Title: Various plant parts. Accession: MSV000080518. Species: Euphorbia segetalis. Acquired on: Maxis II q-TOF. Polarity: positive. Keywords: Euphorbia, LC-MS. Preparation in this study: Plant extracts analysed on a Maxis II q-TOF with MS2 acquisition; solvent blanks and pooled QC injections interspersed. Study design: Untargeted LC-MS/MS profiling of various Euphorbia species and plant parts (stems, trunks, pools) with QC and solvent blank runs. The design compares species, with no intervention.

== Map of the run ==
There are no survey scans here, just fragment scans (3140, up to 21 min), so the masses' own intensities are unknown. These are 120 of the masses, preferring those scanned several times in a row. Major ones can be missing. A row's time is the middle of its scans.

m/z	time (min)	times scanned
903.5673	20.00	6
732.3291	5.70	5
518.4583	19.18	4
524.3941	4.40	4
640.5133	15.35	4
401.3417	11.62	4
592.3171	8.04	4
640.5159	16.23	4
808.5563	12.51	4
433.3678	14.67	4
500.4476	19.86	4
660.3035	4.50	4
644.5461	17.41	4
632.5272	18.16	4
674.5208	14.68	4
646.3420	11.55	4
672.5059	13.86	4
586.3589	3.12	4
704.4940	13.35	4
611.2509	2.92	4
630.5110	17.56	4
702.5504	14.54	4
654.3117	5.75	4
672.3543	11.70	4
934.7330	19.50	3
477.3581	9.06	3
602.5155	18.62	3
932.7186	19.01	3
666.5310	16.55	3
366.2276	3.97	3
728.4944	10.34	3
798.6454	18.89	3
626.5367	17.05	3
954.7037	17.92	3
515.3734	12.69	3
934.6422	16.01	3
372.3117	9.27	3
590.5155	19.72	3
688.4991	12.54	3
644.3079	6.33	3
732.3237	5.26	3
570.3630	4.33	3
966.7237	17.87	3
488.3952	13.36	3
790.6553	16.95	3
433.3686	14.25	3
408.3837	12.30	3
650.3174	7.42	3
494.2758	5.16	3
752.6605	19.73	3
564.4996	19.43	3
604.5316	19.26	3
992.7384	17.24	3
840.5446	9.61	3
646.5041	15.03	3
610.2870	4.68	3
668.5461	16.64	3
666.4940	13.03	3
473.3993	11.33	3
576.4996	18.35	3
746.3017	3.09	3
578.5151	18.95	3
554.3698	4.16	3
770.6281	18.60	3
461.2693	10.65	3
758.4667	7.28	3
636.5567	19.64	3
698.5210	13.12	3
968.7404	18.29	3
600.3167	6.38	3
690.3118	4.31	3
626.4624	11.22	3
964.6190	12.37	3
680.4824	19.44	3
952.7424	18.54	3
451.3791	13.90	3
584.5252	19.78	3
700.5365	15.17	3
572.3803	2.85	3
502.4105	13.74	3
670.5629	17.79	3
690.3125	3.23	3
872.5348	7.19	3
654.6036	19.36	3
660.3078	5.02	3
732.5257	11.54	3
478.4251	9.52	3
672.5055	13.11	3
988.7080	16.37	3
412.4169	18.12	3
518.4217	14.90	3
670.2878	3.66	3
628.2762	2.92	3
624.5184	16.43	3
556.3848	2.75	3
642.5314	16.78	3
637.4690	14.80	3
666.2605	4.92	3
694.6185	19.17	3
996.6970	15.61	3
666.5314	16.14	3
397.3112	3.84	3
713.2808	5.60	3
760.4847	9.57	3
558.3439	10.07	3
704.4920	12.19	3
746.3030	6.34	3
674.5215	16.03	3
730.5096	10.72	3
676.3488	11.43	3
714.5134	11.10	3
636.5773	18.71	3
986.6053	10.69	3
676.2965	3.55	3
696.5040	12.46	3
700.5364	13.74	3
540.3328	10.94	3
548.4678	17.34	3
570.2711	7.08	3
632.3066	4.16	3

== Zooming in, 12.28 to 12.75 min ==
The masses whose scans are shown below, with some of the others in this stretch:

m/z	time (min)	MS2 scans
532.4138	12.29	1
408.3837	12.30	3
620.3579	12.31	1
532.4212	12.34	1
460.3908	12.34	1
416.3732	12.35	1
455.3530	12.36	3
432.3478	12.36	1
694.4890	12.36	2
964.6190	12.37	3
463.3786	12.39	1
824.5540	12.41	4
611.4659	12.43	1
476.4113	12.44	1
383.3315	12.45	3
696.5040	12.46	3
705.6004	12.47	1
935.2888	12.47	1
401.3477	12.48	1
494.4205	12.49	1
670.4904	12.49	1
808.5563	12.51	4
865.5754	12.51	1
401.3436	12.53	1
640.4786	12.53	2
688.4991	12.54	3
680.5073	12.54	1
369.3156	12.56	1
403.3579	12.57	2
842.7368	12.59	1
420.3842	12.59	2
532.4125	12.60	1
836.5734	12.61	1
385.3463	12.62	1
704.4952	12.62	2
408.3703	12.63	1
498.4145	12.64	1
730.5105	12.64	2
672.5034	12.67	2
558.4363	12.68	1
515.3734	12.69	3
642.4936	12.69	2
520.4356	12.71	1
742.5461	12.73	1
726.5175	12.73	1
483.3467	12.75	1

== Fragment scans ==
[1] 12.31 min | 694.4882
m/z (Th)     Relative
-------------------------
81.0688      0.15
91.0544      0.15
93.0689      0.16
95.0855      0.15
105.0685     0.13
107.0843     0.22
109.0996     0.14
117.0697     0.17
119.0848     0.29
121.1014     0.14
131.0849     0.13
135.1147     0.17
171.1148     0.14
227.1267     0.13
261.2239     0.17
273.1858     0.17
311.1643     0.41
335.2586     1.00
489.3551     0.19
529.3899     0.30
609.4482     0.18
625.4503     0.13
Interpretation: Fragments with one fitting formula: 131.0849 C10H11+, 119.0848 C9H11+, 117.0697 C9H9+, 95.0855 C7H11+, 91.0544 C7H7+. No formula scored well. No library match.

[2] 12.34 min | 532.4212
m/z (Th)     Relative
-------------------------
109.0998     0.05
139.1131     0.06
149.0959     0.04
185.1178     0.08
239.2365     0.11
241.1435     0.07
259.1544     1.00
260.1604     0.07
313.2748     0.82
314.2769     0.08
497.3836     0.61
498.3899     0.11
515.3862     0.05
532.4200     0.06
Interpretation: Ion formula probably C29H58NO7+. Another ion of the same compound would help confirm this.
Peak assignments:
532.4200 precursor
497.3836 C29H53O6+ loss of H2O + NH3
259.1544 C13H23O5+
241.1435 C13H21O4+
239.2365 C16H31O+
185.1178 C10H17O3+
149.0959 C10H13O+

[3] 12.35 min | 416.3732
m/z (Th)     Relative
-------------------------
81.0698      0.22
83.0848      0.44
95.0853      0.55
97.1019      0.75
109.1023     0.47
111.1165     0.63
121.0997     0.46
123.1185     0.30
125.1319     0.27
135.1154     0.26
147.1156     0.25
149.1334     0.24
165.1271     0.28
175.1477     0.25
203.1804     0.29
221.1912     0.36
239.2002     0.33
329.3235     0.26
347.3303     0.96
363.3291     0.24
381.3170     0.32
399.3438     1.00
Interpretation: Ion formula probably C24H50NO4+.

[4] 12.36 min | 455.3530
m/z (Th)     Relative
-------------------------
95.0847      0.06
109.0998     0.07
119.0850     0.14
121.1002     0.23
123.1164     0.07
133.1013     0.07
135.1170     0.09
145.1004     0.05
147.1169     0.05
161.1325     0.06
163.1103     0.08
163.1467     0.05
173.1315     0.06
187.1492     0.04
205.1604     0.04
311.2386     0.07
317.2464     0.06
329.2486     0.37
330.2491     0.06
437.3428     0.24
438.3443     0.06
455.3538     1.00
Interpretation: Fragments with one fitting formula: 173.1315 C13H17+, 161.1325 C12H17+, 147.1169 C11H15+, 145.1004 C11H13+, 135.1170 C10H15+, 123.1164 C9H15+, 119.0850 C9H11+, 95.0847 C7H11+. No formula scored well. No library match.

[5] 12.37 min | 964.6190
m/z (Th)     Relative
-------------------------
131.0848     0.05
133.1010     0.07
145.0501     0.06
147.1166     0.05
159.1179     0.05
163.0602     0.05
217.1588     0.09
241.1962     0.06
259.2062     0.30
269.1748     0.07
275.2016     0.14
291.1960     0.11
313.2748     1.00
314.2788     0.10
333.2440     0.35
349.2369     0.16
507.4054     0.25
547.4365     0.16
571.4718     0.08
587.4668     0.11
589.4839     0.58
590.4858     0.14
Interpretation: Fragments with one fitting formula: 147.1166 C11H15+. No formula scored well. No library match.

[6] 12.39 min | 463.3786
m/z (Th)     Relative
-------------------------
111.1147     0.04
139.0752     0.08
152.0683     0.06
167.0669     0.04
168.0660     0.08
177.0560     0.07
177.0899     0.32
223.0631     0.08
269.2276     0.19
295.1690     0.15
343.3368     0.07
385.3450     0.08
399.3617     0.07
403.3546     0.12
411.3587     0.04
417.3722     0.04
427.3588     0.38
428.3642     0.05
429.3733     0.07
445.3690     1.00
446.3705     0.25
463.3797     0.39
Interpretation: Ion formula probably C29H51O4+. Another ion of the same compound would help confirm this.

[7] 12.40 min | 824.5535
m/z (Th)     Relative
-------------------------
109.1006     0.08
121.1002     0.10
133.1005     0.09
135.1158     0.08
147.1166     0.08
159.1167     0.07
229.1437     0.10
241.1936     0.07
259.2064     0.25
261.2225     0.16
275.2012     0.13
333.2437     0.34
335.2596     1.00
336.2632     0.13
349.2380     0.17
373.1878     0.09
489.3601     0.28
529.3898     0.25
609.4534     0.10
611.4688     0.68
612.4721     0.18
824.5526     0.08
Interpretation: Fragments with one fitting formula: 159.1167 C12H15+, 147.1166 C11H15+, 135.1158 C10H15+, 109.1006 C8H13+. No formula scored well. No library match.

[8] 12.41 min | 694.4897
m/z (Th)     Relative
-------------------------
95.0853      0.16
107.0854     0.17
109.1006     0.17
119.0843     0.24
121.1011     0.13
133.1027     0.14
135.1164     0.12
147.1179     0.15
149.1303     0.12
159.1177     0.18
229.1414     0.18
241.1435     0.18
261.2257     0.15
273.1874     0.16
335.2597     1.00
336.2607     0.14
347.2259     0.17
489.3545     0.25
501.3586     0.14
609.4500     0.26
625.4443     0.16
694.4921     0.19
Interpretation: Fragments with one fitting formula: 135.1164 C10H15+, 109.1006 C8H13+, 107.0854 C8H11+, 95.0853 C7H11+. No formula scored well. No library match.

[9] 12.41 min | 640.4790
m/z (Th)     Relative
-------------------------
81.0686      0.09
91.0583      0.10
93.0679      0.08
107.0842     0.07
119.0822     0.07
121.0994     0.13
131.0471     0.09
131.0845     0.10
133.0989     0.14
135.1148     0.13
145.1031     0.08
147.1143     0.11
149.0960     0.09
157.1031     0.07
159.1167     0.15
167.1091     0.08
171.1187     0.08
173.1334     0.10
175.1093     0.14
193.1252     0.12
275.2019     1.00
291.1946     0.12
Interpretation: Ion formula probably C36H66NO8+.

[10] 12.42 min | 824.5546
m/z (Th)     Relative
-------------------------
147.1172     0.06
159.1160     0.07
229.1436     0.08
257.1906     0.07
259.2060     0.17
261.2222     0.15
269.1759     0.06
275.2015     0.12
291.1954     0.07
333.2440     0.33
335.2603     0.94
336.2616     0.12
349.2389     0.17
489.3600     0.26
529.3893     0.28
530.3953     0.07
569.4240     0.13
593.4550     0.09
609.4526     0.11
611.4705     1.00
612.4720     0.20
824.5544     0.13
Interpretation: Fragments with one fitting formula: 159.1160 C12H15+, 147.1172 C11H15+. No formula scored well. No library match.

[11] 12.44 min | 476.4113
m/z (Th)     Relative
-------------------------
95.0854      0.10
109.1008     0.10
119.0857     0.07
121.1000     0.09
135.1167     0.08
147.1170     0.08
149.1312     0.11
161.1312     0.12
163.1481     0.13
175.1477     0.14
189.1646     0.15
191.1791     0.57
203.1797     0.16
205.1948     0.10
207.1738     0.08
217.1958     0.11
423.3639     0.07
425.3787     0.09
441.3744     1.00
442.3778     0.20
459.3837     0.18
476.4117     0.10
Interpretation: Ion C30H54NO3+, likely [M+NH4]+ of C30H50O3; structure open.
Peak assignments:
476.4117 precursor
459.3837 C30H51O3+ loss of NH3
207.1738 C14H23O+
205.1948 C15H25+
203.1797 C15H23+
191.1791 C14H23+
175.1477 C13H19+
163.1481 C12H19+
161.1312 C12H17+
149.1312 C11H17+
147.1170 C11H15+
135.1167 C10H15+
119.0857 C9H11+
109.1008 C8H13+
95.0854 C7H11+

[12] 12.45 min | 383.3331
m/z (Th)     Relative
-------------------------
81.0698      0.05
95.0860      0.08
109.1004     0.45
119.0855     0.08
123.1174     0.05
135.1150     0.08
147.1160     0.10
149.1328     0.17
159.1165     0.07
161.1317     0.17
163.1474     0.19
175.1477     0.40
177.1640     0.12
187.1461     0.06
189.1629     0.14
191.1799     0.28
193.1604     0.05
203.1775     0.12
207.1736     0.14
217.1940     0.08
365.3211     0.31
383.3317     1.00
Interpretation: Ion formula C27H43O+; adduct and structure open.
Peak assignments:
383.3317 precursor
365.3211 C27H41+ loss of H2O
217.1940 C16H25+ loss of C11H18O
207.1736 C14H23O+ loss of C13H20
191.1799 C14H23+ loss of C13H20O
189.1629 C14H21+ loss of C13H22O
177.1640 C13H21+
175.1477 C13H19+
163.1474 C12H19+
161.1317 C12H17+
159.1165 C12H15+
149.1328 C11H17+
147.1160 C11H15+
123.1174 C9H15+
119.0855 C9H11+
109.1004 C8H13+
95.0860 C7H11+
81.0698 C6H9+

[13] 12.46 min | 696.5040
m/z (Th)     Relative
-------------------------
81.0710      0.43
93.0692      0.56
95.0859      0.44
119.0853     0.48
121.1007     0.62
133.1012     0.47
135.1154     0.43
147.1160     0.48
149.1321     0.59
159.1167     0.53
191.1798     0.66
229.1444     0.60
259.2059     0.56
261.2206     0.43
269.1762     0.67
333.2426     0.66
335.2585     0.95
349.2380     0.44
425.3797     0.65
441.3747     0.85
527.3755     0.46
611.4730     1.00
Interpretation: Fragments with one fitting formula: 159.1167 C12H15+, 149.1321 C11H17+, 147.1160 C11H15+, 119.0853 C9H11+, 95.0859 C7H11+, 93.0692 C7H9+. No formula scored well. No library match.

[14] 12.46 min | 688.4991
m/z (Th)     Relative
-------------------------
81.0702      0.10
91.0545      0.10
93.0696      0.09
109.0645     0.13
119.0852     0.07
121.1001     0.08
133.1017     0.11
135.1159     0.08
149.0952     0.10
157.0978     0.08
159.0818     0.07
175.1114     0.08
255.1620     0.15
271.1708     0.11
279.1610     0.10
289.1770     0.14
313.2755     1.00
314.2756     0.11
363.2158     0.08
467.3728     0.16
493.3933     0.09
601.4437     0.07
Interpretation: Ion formula probably C37H70NO10+. Another ion of the same compound would help confirm this.
Peak assignments:
467.3728 C28H51O5+
363.2158 C21H31O5+
313.2755 C22H35N+•
255.1620 C17H21NO+•
175.1114 C12H15O+
149.0952 C10H13O+
135.1159 C10H15+
119.0852 C9H11+
109.0645 C7H9O+
93.0696 C7H9+
91.0545 C7H7+
81.0702 C6H9+

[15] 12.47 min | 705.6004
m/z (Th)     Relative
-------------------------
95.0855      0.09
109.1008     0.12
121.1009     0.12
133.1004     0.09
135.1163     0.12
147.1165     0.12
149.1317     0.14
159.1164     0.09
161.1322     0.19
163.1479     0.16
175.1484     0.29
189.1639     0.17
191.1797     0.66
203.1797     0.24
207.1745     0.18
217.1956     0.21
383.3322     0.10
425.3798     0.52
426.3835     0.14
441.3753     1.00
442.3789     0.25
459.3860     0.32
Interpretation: Fragments with one fitting formula: 163.1479 C12H19+, 161.1322 C12H17+, 159.1164 C12H15+, 149.1317 C11H17+, 147.1165 C11H15+, 135.1163 C10H15+, 109.1008 C8H13+, 95.0855 C7H11+. No formula scored well. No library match.

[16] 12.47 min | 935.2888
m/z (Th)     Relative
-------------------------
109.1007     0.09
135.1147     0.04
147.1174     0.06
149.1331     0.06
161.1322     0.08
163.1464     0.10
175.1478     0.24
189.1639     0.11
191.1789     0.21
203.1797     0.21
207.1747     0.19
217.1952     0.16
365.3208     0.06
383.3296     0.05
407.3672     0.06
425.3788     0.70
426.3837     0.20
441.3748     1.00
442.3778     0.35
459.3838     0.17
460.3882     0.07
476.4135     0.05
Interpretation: Fragments with one fitting formula: 161.1322 C12H17+, 109.1007 C8H13+. No formula scored well. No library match.

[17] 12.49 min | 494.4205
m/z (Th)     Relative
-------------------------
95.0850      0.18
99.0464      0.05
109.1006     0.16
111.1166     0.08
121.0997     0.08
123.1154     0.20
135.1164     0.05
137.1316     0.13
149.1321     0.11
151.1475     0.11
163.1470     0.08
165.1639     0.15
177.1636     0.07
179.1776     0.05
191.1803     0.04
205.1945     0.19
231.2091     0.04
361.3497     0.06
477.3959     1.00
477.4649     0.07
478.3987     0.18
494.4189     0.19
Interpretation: Ion formula C30H56NO4+; adduct and structure open. This scan alone may not settle the call.

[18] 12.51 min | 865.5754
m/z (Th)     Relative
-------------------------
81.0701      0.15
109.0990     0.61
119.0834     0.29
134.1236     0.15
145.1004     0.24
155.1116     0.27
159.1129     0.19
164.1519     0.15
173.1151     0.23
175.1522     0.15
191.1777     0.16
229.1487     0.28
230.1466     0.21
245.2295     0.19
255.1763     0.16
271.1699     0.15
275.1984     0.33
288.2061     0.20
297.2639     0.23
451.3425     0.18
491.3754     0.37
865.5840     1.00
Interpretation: Fragments with one fitting formula: 145.1004 C11H13+, 81.0701 C6H9+. No formula scored well. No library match.

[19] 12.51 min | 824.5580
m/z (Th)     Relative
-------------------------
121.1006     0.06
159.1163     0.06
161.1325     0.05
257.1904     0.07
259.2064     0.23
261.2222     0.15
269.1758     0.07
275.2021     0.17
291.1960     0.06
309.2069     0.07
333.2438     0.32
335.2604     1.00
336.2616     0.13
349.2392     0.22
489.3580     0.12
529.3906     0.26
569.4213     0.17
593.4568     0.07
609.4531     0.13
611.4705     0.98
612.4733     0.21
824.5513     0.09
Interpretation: Fragments with one fitting formula: 161.1325 C12H17+, 159.1163 C12H15+. No formula scored well. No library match.

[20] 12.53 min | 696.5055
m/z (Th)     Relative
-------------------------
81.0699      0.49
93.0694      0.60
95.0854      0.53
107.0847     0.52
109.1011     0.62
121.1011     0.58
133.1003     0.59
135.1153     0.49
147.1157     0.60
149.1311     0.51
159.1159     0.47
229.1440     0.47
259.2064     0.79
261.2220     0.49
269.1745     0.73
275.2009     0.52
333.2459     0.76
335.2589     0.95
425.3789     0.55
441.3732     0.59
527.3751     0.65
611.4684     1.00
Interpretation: Fragments with one fitting formula: 159.1159 C12H15+, 109.1011 C8H13+, 107.0847 C8H11+, 95.0854 C7H11+, 93.0694 C7H9+, 81.0699 C6H9+. No formula scored well. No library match.

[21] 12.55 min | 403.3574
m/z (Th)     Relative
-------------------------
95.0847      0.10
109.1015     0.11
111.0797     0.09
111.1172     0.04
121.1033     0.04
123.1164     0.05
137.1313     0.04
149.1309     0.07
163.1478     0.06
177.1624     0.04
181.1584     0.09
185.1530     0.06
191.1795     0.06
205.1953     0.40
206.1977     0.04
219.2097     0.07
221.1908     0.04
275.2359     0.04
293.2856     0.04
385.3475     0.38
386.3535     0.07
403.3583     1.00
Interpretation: Ion formula C27H47O2+; adduct and structure open.
Peak assignments:
403.3583 precursor
275.2359 C19H31O+ loss of C8H16O
219.2097 C16H27+ loss of C11H20O2
205.1953 C15H25+ loss of C12H22O2
191.1795 C14H23+
185.1530 C11H21O2+
181.1584 C12H21O+
177.1624 C13H21+
163.1478 C12H19+
137.1313 C10H17+
123.1164 C9H15+
111.1172 C8H15+
111.0797 C7H11O+
109.1015 C8H13+
95.0847 C7H11+

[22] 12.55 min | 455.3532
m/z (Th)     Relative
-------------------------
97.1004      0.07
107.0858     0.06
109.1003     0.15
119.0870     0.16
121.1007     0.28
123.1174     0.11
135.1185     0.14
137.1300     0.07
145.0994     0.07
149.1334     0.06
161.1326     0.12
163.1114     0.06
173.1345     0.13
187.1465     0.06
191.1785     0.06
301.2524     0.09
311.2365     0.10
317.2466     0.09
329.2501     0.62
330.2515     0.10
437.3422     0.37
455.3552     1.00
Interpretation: Precursor loses H2O to 437.3422. Fragments with one fitting formula: 163.1114 C11H15O+, 161.1326 C12H17+, 109.1003 C8H13+, 107.0858 C8H11+, 97.1004 C7H13+. No formula scored well. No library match.

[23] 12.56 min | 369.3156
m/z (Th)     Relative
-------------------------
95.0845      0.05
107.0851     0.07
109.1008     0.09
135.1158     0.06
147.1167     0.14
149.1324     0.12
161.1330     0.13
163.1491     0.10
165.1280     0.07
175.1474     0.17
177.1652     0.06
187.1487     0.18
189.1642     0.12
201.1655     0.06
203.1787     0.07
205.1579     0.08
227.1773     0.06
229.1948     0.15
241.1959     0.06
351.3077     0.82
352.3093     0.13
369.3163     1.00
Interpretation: Fragments with one fitting formula: 149.1324 C11H17+, 147.1167 C11H15+, 135.1158 C10H15+, 109.1008 C8H13+, 107.0851 C8H11+. No formula scored well. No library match.

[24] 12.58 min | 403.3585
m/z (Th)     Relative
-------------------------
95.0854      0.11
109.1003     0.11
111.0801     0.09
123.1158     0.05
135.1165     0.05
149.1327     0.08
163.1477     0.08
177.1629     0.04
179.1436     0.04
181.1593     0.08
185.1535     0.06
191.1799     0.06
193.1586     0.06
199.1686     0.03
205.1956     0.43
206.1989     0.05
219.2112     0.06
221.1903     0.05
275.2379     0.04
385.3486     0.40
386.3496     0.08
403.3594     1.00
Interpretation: Fragments with one fitting formula: 163.1477 C12H19+, 149.1327 C11H17+, 135.1165 C10H15+, 123.1158 C9H15+, 111.0801 C7H11O+, 109.1003 C8H13+, 95.0854 C7H11+. No formula scored well. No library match.

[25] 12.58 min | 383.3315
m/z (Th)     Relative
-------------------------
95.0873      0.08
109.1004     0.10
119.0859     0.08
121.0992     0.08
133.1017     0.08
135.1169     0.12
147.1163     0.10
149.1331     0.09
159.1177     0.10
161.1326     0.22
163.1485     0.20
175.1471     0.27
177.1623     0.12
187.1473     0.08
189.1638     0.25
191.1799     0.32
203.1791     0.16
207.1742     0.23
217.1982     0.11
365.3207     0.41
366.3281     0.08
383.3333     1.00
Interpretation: Precursor loses H2O to 365.3207. Fragments with one fitting formula: 163.1485 C12H19+, 161.1326 C12H17+, 147.1163 C11H15+, 135.1169 C10H15+, 119.0859 C9H11+, 109.1004 C8H13+. No formula scored well. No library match.

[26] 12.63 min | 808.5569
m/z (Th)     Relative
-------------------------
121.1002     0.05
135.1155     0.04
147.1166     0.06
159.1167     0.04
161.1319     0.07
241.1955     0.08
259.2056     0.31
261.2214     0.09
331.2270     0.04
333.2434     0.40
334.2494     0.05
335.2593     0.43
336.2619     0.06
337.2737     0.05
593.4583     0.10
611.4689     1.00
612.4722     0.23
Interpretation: Fragments with one fitting formula: 161.1319 C12H17+, 147.1166 C11H15+. No formula scored well. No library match.

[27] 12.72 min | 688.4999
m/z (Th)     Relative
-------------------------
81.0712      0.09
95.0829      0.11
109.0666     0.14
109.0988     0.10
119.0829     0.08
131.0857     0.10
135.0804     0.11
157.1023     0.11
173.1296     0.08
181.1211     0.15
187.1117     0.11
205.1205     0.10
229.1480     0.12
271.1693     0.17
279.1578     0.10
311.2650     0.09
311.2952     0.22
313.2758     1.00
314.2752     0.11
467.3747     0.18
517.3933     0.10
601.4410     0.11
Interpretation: Fragments with one fitting formula: 135.0804 C9H11O+, 131.0857 C10H11+. No formula scored well. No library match.

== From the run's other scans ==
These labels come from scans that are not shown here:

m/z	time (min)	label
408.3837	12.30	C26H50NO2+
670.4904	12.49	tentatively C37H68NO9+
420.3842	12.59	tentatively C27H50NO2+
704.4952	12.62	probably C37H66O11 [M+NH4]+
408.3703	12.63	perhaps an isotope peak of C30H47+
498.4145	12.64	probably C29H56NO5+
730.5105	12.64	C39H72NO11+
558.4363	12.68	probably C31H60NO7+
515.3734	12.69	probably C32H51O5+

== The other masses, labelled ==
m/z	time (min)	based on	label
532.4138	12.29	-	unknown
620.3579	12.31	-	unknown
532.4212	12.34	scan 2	tentatively C29H58NO7+
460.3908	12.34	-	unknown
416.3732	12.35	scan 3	tentatively C24H50NO4+
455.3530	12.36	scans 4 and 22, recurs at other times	unknown (perhaps background, or a peak's tail)
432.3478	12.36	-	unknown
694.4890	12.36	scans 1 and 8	unknown
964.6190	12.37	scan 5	unknown
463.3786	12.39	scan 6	tentatively C29H51O4+
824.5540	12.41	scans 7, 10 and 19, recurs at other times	unknown (perhaps background, or a peak's tail)
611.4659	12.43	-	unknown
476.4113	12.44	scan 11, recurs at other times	probably C30H50O3 [M+NH4]+ (perhaps background, or a peak's tail)
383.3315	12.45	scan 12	C27H43O+
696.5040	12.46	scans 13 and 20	unknown
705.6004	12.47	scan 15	unknown
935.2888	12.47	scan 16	unknown
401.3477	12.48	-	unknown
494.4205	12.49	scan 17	probably C30H56NO4+
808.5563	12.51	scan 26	unknown
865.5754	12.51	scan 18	unknown
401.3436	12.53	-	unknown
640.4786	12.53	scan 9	tentatively C36H66NO8+
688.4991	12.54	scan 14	tentatively C37H70NO10+
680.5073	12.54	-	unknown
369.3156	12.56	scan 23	unknown
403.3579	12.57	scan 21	C27H47O2+
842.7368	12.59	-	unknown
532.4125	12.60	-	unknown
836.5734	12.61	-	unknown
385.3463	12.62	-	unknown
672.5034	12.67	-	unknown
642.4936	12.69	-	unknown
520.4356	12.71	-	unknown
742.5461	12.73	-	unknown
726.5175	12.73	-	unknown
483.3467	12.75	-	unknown